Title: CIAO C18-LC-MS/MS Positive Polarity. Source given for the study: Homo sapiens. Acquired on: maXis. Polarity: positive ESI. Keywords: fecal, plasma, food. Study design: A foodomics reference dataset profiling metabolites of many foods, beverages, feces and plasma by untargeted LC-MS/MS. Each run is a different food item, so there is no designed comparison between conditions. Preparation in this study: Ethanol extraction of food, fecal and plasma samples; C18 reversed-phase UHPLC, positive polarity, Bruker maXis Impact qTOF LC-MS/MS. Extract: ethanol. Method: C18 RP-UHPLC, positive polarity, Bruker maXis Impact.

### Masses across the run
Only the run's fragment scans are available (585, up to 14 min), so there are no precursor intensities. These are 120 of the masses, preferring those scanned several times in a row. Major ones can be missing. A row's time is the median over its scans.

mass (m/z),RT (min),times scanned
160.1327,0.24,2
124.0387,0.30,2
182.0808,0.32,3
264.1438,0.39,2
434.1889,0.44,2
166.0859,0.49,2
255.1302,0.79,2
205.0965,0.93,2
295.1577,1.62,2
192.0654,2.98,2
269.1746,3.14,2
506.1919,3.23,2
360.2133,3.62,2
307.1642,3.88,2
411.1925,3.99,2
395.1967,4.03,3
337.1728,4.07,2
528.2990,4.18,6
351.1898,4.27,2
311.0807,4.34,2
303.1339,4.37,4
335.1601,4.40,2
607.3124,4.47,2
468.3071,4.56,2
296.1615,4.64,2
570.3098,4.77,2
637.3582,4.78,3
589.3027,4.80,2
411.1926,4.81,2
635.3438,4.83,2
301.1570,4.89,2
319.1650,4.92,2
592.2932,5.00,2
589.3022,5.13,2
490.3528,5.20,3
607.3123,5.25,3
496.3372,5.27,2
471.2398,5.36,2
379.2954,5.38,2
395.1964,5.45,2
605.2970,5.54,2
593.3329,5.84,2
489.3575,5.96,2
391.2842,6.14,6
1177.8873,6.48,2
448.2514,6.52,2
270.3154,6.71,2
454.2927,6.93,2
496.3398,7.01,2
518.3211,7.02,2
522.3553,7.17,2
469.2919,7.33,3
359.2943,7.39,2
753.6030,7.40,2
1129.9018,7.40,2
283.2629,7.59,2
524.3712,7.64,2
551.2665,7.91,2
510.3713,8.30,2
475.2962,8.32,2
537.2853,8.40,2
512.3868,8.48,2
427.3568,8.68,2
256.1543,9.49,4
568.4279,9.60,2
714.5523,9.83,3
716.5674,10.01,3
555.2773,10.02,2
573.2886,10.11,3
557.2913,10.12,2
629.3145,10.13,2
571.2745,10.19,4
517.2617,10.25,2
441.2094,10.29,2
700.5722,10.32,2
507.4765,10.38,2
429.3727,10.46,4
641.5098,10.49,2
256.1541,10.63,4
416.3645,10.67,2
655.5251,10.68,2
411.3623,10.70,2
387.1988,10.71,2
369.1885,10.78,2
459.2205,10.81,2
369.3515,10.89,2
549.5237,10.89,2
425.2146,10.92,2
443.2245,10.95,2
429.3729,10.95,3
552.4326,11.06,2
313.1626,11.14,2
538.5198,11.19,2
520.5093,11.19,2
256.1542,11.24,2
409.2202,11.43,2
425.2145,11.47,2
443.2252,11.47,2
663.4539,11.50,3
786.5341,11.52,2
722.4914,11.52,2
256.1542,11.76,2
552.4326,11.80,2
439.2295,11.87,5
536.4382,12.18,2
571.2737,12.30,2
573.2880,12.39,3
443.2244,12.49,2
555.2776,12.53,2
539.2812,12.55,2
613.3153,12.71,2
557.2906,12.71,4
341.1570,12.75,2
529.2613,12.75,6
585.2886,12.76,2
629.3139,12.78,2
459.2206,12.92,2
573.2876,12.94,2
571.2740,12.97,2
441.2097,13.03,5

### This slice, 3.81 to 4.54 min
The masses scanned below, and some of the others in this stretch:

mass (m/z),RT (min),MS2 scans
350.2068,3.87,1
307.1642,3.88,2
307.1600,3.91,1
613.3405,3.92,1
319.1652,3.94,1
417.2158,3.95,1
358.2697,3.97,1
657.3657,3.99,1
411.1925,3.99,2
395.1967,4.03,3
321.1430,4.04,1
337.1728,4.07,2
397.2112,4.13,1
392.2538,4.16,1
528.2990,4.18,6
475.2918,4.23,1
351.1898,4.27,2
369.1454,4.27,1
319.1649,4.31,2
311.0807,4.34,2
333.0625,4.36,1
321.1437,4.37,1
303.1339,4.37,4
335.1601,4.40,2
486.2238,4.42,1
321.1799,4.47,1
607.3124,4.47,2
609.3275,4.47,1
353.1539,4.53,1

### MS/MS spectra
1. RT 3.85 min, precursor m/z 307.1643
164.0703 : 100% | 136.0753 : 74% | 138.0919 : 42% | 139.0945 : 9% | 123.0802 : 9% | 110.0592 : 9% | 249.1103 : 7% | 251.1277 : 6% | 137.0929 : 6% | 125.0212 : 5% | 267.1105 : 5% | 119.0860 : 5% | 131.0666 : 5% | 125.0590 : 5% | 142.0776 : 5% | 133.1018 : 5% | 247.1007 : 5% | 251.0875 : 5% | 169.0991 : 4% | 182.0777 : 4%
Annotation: Best ion formula, uncertain: C16H23N2O4+. This scan alone may not settle the call.
Fragment ions:
- 110.0592 C6H8NO+ loss of C10H15NO3
- 125.0590 C7H9O2+ loss of C9H14N2O2
- 136.0753 C8H10NO+ loss of C8H13NO3
- 164.0703 C9H10NO2+ loss of C7H13NO2
- 249.1103 C14H17O4+ loss of C2H6N2

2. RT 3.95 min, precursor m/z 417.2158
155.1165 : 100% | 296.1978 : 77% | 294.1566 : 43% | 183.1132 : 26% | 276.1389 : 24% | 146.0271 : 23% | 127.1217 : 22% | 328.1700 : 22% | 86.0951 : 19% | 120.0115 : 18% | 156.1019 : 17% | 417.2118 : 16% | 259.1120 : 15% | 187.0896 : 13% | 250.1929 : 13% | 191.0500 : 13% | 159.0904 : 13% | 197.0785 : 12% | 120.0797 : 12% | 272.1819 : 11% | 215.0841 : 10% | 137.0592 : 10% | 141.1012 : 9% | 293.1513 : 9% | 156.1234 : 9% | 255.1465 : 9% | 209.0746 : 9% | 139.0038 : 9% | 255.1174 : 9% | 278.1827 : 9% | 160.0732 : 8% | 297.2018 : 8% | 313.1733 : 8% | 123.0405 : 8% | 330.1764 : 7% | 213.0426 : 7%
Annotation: By mass alone: 159.0904 C10H11N2+, 156.1234 C6H14N5+, 141.1012 C7H13N2O+, 120.0797 C8H10N+. No confident formula. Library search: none.

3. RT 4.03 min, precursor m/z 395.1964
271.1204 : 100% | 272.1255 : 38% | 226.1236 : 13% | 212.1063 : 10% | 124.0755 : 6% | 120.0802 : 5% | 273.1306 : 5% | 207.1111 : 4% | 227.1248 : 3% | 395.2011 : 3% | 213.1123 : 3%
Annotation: Best ion formula, uncertain: C23H27N2O4+. This scan alone may not settle the call.

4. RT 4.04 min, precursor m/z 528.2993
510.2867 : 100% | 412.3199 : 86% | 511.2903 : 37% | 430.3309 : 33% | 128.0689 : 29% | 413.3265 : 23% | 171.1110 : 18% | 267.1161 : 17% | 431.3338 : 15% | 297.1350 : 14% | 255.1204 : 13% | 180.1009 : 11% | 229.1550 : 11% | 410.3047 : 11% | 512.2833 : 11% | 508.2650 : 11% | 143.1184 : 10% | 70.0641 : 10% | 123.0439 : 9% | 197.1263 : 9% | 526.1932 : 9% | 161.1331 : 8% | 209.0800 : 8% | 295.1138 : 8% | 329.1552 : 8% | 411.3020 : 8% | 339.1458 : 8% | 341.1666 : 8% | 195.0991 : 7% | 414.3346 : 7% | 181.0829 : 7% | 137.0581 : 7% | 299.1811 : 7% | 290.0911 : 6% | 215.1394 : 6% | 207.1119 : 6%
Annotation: Ion formula C27H46NO7S+; adduct and structure open.

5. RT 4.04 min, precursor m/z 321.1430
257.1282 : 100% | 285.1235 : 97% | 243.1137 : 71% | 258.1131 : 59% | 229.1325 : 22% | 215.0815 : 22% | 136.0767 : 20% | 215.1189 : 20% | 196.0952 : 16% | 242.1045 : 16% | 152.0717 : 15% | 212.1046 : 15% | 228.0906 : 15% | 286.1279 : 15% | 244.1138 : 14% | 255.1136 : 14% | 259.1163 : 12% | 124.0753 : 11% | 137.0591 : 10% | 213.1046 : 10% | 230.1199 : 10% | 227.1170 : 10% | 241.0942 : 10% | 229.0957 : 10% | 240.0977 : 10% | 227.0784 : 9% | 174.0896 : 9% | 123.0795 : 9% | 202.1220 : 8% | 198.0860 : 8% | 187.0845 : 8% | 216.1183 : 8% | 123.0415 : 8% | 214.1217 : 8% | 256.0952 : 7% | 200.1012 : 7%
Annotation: By mass alone: 124.0753 C7H10NO+. No confident formula. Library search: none.

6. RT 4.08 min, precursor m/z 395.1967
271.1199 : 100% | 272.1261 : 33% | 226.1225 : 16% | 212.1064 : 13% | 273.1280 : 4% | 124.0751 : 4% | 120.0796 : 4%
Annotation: Best ion formula, uncertain: C23H27N2O4+. This scan alone may not settle the call.
Fragment ions:
- 124.0751 C7H10NO+
- 212.1064 C14H14NO+ loss of C9H13NO3
- 226.1225 C15H16NO+ loss of C8H11NO3
- 271.1199 C16H17NO3+•

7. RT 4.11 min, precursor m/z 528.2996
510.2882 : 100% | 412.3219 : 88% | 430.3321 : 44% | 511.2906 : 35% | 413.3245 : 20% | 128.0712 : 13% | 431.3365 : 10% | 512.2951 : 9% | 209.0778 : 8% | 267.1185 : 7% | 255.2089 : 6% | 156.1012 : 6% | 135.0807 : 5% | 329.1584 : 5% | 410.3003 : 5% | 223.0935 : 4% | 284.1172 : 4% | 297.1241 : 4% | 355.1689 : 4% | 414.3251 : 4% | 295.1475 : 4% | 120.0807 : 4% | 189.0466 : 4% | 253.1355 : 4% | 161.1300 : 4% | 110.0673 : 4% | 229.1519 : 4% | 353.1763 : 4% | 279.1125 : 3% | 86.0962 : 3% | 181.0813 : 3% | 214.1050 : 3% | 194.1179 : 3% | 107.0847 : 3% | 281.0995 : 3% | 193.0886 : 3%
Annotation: Likely formula C27H45NO7S ([M+H]+, ion C27H46NO7S+).

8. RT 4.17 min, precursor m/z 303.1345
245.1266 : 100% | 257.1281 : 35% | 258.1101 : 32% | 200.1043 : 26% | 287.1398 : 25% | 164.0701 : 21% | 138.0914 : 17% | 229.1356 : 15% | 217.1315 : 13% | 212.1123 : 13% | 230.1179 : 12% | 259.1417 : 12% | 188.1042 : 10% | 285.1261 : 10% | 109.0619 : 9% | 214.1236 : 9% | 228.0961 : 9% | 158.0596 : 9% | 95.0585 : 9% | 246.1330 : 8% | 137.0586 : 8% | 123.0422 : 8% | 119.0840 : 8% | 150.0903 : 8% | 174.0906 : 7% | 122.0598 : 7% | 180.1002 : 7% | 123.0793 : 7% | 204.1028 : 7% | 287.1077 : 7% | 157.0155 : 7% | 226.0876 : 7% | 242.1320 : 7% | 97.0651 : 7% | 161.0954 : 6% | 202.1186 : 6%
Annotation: Likely formula C16H18N2O4 ([M+H]+, ion C16H19N2O4+). This scan alone may not settle the call.
Fragment ions:
- 97.0651 C6H9O+
- 119.0840 C9H11+ loss of C7H8N2O4
- 122.0598 C7H8NO+ loss of C9H11NO3
- 138.0914 C8H12NO+ loss of C8H7NO3
- 150.0903 C9H12NO+ loss of C7H7NO3
- 158.0596 C10H8NO+ loss of C6H11NO3
- 161.0954 C11H13O+ loss of C5H6N2O3
- 164.0701 C9H10NO2+ loss of C7H9NO2
- 174.0906 C11H12NO+ loss of C5H7NO3
- 180.1002 C10H14NO2+ loss of C6H5NO2
- 217.1315 C13H17N2O+ loss of C3H2O3
- 245.1266 C14H17N2O2+ loss of C2H2O2
- 257.1281 C15H17N2O2+ loss of CH2O2

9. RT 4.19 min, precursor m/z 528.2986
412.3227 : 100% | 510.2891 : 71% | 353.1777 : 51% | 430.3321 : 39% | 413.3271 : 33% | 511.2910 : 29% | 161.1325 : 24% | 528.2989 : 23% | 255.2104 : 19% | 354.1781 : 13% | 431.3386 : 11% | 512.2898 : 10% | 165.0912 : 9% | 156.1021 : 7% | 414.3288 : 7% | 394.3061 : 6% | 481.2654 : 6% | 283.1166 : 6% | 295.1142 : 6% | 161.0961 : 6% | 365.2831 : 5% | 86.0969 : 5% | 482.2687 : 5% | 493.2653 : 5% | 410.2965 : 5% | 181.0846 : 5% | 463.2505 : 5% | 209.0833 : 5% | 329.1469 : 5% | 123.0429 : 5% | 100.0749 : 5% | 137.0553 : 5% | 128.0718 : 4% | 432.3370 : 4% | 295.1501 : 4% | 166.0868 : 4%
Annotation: Best ion formula, uncertain: C27H46NO7S+. This scan alone may not settle the call.

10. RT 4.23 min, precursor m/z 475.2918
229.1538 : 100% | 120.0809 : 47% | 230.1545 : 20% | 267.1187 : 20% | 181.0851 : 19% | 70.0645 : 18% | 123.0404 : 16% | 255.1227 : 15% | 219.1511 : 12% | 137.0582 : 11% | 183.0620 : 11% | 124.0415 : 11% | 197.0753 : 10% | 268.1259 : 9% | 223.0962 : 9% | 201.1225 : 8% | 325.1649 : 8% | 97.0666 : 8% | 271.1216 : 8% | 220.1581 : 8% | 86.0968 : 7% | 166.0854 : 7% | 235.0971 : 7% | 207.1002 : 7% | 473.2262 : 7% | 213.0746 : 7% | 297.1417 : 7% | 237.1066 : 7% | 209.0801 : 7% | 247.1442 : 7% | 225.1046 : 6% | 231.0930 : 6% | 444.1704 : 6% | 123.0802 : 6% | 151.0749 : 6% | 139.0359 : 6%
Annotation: Best ion formula, uncertain: C25H39N4O5+.
Fragment ions:
- 70.0645 C4H8N+
- 86.0968 C5H12N+
- 120.0809 C8H10N+
- 151.0749 C9H11O2+
- 166.0854 C9H12NO2+
- 183.0620 C7H9N3O3+•
- 201.1225 C9H17N2O3+
- 207.1002 C12H15O3+
- 213.0746 C10H13O5+
- 229.1538 C11H21N2O3+
- 235.0971 C14H11N4+
Structure candidates for C25H38N4O5 [M+H]+, most likely first:
- 4% CC(C)CC(NC(=O)C1CCCN1C(=O)C(NC(=O)C(N)Cc1ccccc1)C(C)C)C(=O)O (in silico)
- 3% CCC(C)C(NC(=O)C1CCCN1C(=O)C(NC(=O)C(N)Cc1ccccc1)C(C)C)C(=O)O (in silico)
- 3% CCC(C)C(NC(=O)C1CCCN1C(=O)C(Cc1ccccc1)NC(=O)C(N)C(C)C)C(=O)O (in silico)
- 90% not listed

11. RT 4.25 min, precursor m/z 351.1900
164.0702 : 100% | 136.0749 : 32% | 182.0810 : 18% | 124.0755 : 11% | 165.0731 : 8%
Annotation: By mass alone: 136.0749 C8H10NO+, 124.0755 C7H10NO+. Possible markers: 136.0749 (tyrosine immonium). Tentative formulas, best first: C18H27N2O5+ 0.08. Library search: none.

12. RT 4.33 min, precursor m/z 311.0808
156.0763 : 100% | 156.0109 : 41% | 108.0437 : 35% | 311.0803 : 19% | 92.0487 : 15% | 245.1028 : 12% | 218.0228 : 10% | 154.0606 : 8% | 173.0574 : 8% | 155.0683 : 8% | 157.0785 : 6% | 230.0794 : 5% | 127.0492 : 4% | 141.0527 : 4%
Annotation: Likely Sulfadimethoxine, COc1cc(NS(=O)(=O)c2ccc(N)cc2)nc(OC)n1 (C12H14N4O4S, [M+H]+). Class: Benzene and substituted derivatives.
Fragment ions:
- 92.0487 C6H6N+ from *c1ccc(N)cc1
- 108.0437 C6H6NO+
- 127.0492 C5H7N2O2+ loss of C7H8N2O2S
- 154.0606 C6H8N3O2+ from *Nc1cc(OC)nc(OC)n1
- 156.0109 C6H6NO2S+ from *S(=O)(=O)c1ccc(N)cc1
- 156.0763 C6H10N3O2+ from *Nc1cc(OC)nc(OC)n1
- 218.0228 C6H8N3O4S+ from *S(=O)(=O)Nc1cc(OC)nc(OC)n1
- 245.1028 C12H13N4O2+ loss of H2O2S
- 311.0803 C12H15N4O4S+ precursor
Structure candidates for C12H14N4O4S [M+H]+, most likely first:
- 79% Sulfadimethoxine, COc1cc(NS(=O)(=O)c2ccc(N)cc2)nc(OC)n1
- 9% sulphamoprine, COc1cc(OC)nc(NS(=O)(=O)c2ccc(N)cc2)n1
- 5% Sulfadoxine, COc1ncnc(NS(=O)(=O)c2ccc(N)cc2)c1OC
- 7% not listed

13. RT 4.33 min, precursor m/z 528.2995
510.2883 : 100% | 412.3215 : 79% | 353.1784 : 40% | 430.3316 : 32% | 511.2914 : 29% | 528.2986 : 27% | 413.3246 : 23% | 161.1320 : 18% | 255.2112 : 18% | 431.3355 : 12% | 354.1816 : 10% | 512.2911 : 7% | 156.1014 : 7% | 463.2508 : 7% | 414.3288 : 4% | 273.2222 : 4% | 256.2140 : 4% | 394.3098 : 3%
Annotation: Likely formula C27H45NO7S ([M+H]+, ion C27H46NO7S+).

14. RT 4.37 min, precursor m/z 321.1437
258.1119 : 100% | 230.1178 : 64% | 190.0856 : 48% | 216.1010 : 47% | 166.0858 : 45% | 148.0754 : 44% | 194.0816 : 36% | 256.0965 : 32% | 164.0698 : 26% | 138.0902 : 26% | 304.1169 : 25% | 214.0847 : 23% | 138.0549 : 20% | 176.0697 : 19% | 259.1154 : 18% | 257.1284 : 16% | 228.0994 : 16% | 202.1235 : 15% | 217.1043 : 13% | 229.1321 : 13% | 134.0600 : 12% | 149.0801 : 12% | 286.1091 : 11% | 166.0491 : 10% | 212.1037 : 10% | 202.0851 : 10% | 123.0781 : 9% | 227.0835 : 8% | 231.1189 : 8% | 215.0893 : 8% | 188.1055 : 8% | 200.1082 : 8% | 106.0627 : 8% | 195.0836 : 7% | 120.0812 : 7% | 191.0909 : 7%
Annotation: Best ion formula, uncertain: C16H21N2O5+. Another ion of the same compound would help confirm this.
Fragment ions:
- 134.0600 C8H8NO+ loss of C8H13NO4
- 138.0549 C7H8NO2+ loss of C9H13NO3
- 138.0902 C8H12NO+ loss of C8H9NO4
- 148.0754 C9H10NO+ loss of C7H11NO4
- 164.0698 C9H10NO2+ loss of C7H11NO3
- 166.0491 C8H8NO3+ loss of C8H13NO2
- 166.0858 C9H12NO2+ loss of C7H9NO3
- 176.0697 C10H10NO2+ loss of C6H11NO3
- 188.1055 C12H14NO+ loss of C4H7NO4
- 190.0856 C11H12NO2+ loss of C5H9NO3
- 202.0851 C12H12NO2+ loss of C4H9NO3
- 212.1037 C11H16O4+•
- 214.0847 C13H12NO2+ loss of C3H9NO3
- 216.1010 C13H14NO2+ loss of C3H7NO3
- 229.1321 C14H17N2O+ loss of C2H4O4
- 256.0965 C15H14NO3+
- 258.1119 C15H16NO3+ loss of CH5NO2
- 304.1169 C16H18NO5+ loss of NH3

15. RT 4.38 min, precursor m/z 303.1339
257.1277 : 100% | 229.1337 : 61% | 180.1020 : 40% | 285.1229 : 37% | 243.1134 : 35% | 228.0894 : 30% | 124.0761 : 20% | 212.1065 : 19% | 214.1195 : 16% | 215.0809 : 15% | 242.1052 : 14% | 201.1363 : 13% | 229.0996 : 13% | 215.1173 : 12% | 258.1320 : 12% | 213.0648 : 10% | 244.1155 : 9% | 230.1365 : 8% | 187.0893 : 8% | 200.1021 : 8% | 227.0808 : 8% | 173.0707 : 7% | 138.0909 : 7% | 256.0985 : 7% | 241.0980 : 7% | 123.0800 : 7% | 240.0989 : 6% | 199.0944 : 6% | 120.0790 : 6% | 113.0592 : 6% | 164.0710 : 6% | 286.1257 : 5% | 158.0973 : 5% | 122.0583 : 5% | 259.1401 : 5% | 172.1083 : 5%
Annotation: Likely formula C16H18N2O4 ([M+H]+, ion C16H19N2O4+). This scan alone may not settle the call.
Fragment ions:
- 113.0592 C6H9O2+ loss of C10H10N2O2
- 138.0909 C8H12NO+ loss of C8H7NO3
- 173.0707 C10H9N2O+ loss of C6H10O3
- 180.1020 C10H14NO2+ loss of C6H5NO2
- 212.1065 C14H14NO+ loss of C2H5NO3
- 213.0648 C12H9N2O2+ loss of C4H10O2
- 215.0809 C12H11N2O2+ loss of C4H8O2
- 215.1173 C13H15N2O+ loss of C3H4O3
- 227.0808 C13H11N2O2+ loss of C3H8O2
- 257.1277 C15H17N2O2+ loss of CH2O2
- 285.1229 C16H17N2O3+ loss of H2O

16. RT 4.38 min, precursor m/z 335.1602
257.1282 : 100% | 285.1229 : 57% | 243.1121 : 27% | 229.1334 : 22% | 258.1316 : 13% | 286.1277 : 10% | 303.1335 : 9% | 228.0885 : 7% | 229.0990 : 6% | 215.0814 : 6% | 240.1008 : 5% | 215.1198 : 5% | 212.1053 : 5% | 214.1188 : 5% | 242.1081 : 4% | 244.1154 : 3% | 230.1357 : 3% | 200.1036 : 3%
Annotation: Likely formula C17H22N2O5 ([M+H]+, ion C17H23N2O5+).

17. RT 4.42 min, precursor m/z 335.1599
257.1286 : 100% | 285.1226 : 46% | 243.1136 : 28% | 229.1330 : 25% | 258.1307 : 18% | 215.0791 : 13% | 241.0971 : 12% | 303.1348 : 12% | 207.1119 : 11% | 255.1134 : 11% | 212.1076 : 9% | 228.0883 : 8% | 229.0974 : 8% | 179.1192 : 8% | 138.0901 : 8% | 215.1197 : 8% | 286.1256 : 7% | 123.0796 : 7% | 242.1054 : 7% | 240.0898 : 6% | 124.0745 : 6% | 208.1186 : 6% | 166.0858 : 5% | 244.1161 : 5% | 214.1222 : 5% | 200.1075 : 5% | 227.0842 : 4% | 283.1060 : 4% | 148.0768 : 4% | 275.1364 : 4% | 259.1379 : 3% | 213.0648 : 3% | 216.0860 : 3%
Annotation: Best ion formula, uncertain: C17H23N2O5+. This scan alone may not settle the call.

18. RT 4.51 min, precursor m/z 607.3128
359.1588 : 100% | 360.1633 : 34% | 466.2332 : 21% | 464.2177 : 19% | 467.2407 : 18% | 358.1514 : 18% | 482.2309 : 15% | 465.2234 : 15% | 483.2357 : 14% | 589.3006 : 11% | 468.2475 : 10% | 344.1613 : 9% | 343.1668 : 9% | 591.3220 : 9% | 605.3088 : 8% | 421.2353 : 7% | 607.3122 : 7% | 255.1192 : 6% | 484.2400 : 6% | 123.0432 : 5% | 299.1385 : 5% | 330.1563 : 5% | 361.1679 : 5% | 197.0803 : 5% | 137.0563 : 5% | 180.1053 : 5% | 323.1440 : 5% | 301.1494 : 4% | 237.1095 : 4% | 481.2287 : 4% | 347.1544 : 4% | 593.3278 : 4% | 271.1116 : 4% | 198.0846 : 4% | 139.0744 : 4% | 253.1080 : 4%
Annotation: Best ion formula, uncertain: C33H43N4O7+. Class: Tetrapyrroles and derivatives.
Fragment ions:
- 299.1385 C17H19N2O3+
- 301.1494 C12H21N4O5+
- 343.1668 C24H23O2+
- 347.1544 C13H23N4O7+
- 358.1514 C19H22N2O5+•
- 359.1588 C19H23N2O5+
- 421.2353 C27H33O4+ loss of C6H10N4O3
- 464.2177 C28H32O6+•
- 466.2332 C28H34O6+•
- 467.2407 C28H35O6+ loss of C5H8N4O
- 468.2475 C26H34N3O5+ loss of C7H9NO2
- 482.2309 C31H32NO4+
- 483.2357 C28H35O7+ loss of C5H8N4
- 589.3006 C33H41N4O6+ loss of H2O

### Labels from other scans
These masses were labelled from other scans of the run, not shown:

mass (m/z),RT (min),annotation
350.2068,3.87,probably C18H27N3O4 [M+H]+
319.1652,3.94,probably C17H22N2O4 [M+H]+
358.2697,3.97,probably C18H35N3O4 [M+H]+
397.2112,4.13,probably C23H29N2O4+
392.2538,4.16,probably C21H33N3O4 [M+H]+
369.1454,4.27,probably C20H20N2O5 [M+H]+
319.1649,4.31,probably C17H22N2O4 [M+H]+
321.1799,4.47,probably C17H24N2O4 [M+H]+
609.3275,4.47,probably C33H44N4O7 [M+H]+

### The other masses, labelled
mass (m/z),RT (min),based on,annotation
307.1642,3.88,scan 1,tentatively C16H23N2O4+
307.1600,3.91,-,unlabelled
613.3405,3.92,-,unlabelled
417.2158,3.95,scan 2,unlabelled
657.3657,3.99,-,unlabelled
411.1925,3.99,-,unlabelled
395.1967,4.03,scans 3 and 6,tentatively C23H27N2O4+
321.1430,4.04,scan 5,unlabelled
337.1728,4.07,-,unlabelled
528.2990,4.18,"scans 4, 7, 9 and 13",probably C27H45NO7S [M+H]+
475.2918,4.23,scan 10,tentatively C25H39N4O5+
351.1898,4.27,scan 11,unlabelled
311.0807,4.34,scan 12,"likely Sulfadimethoxine, C12H14N4O4S [M+H]+, often an added standard"
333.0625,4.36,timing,"probably [M+Na]+ of the molecule that gives 311.0807 (likely Sulfadimethoxine), often an added standard"
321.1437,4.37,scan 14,tentatively C16H21N2O5+
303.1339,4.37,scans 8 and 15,probably C16H18N2O4 [M+H]+
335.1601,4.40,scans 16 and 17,probably C17H22N2O5 [M+H]+
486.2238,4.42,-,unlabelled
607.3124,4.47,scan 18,tentatively C33H43N4O7+
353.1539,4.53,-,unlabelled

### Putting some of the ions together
- At 4.34 min, 2 masses probably come from one molecule, likely Sulfadimethoxine (C12H14N4O4S), often an added standard: 311.0807 [M+H]+ and 333.0625 [M+Na]+.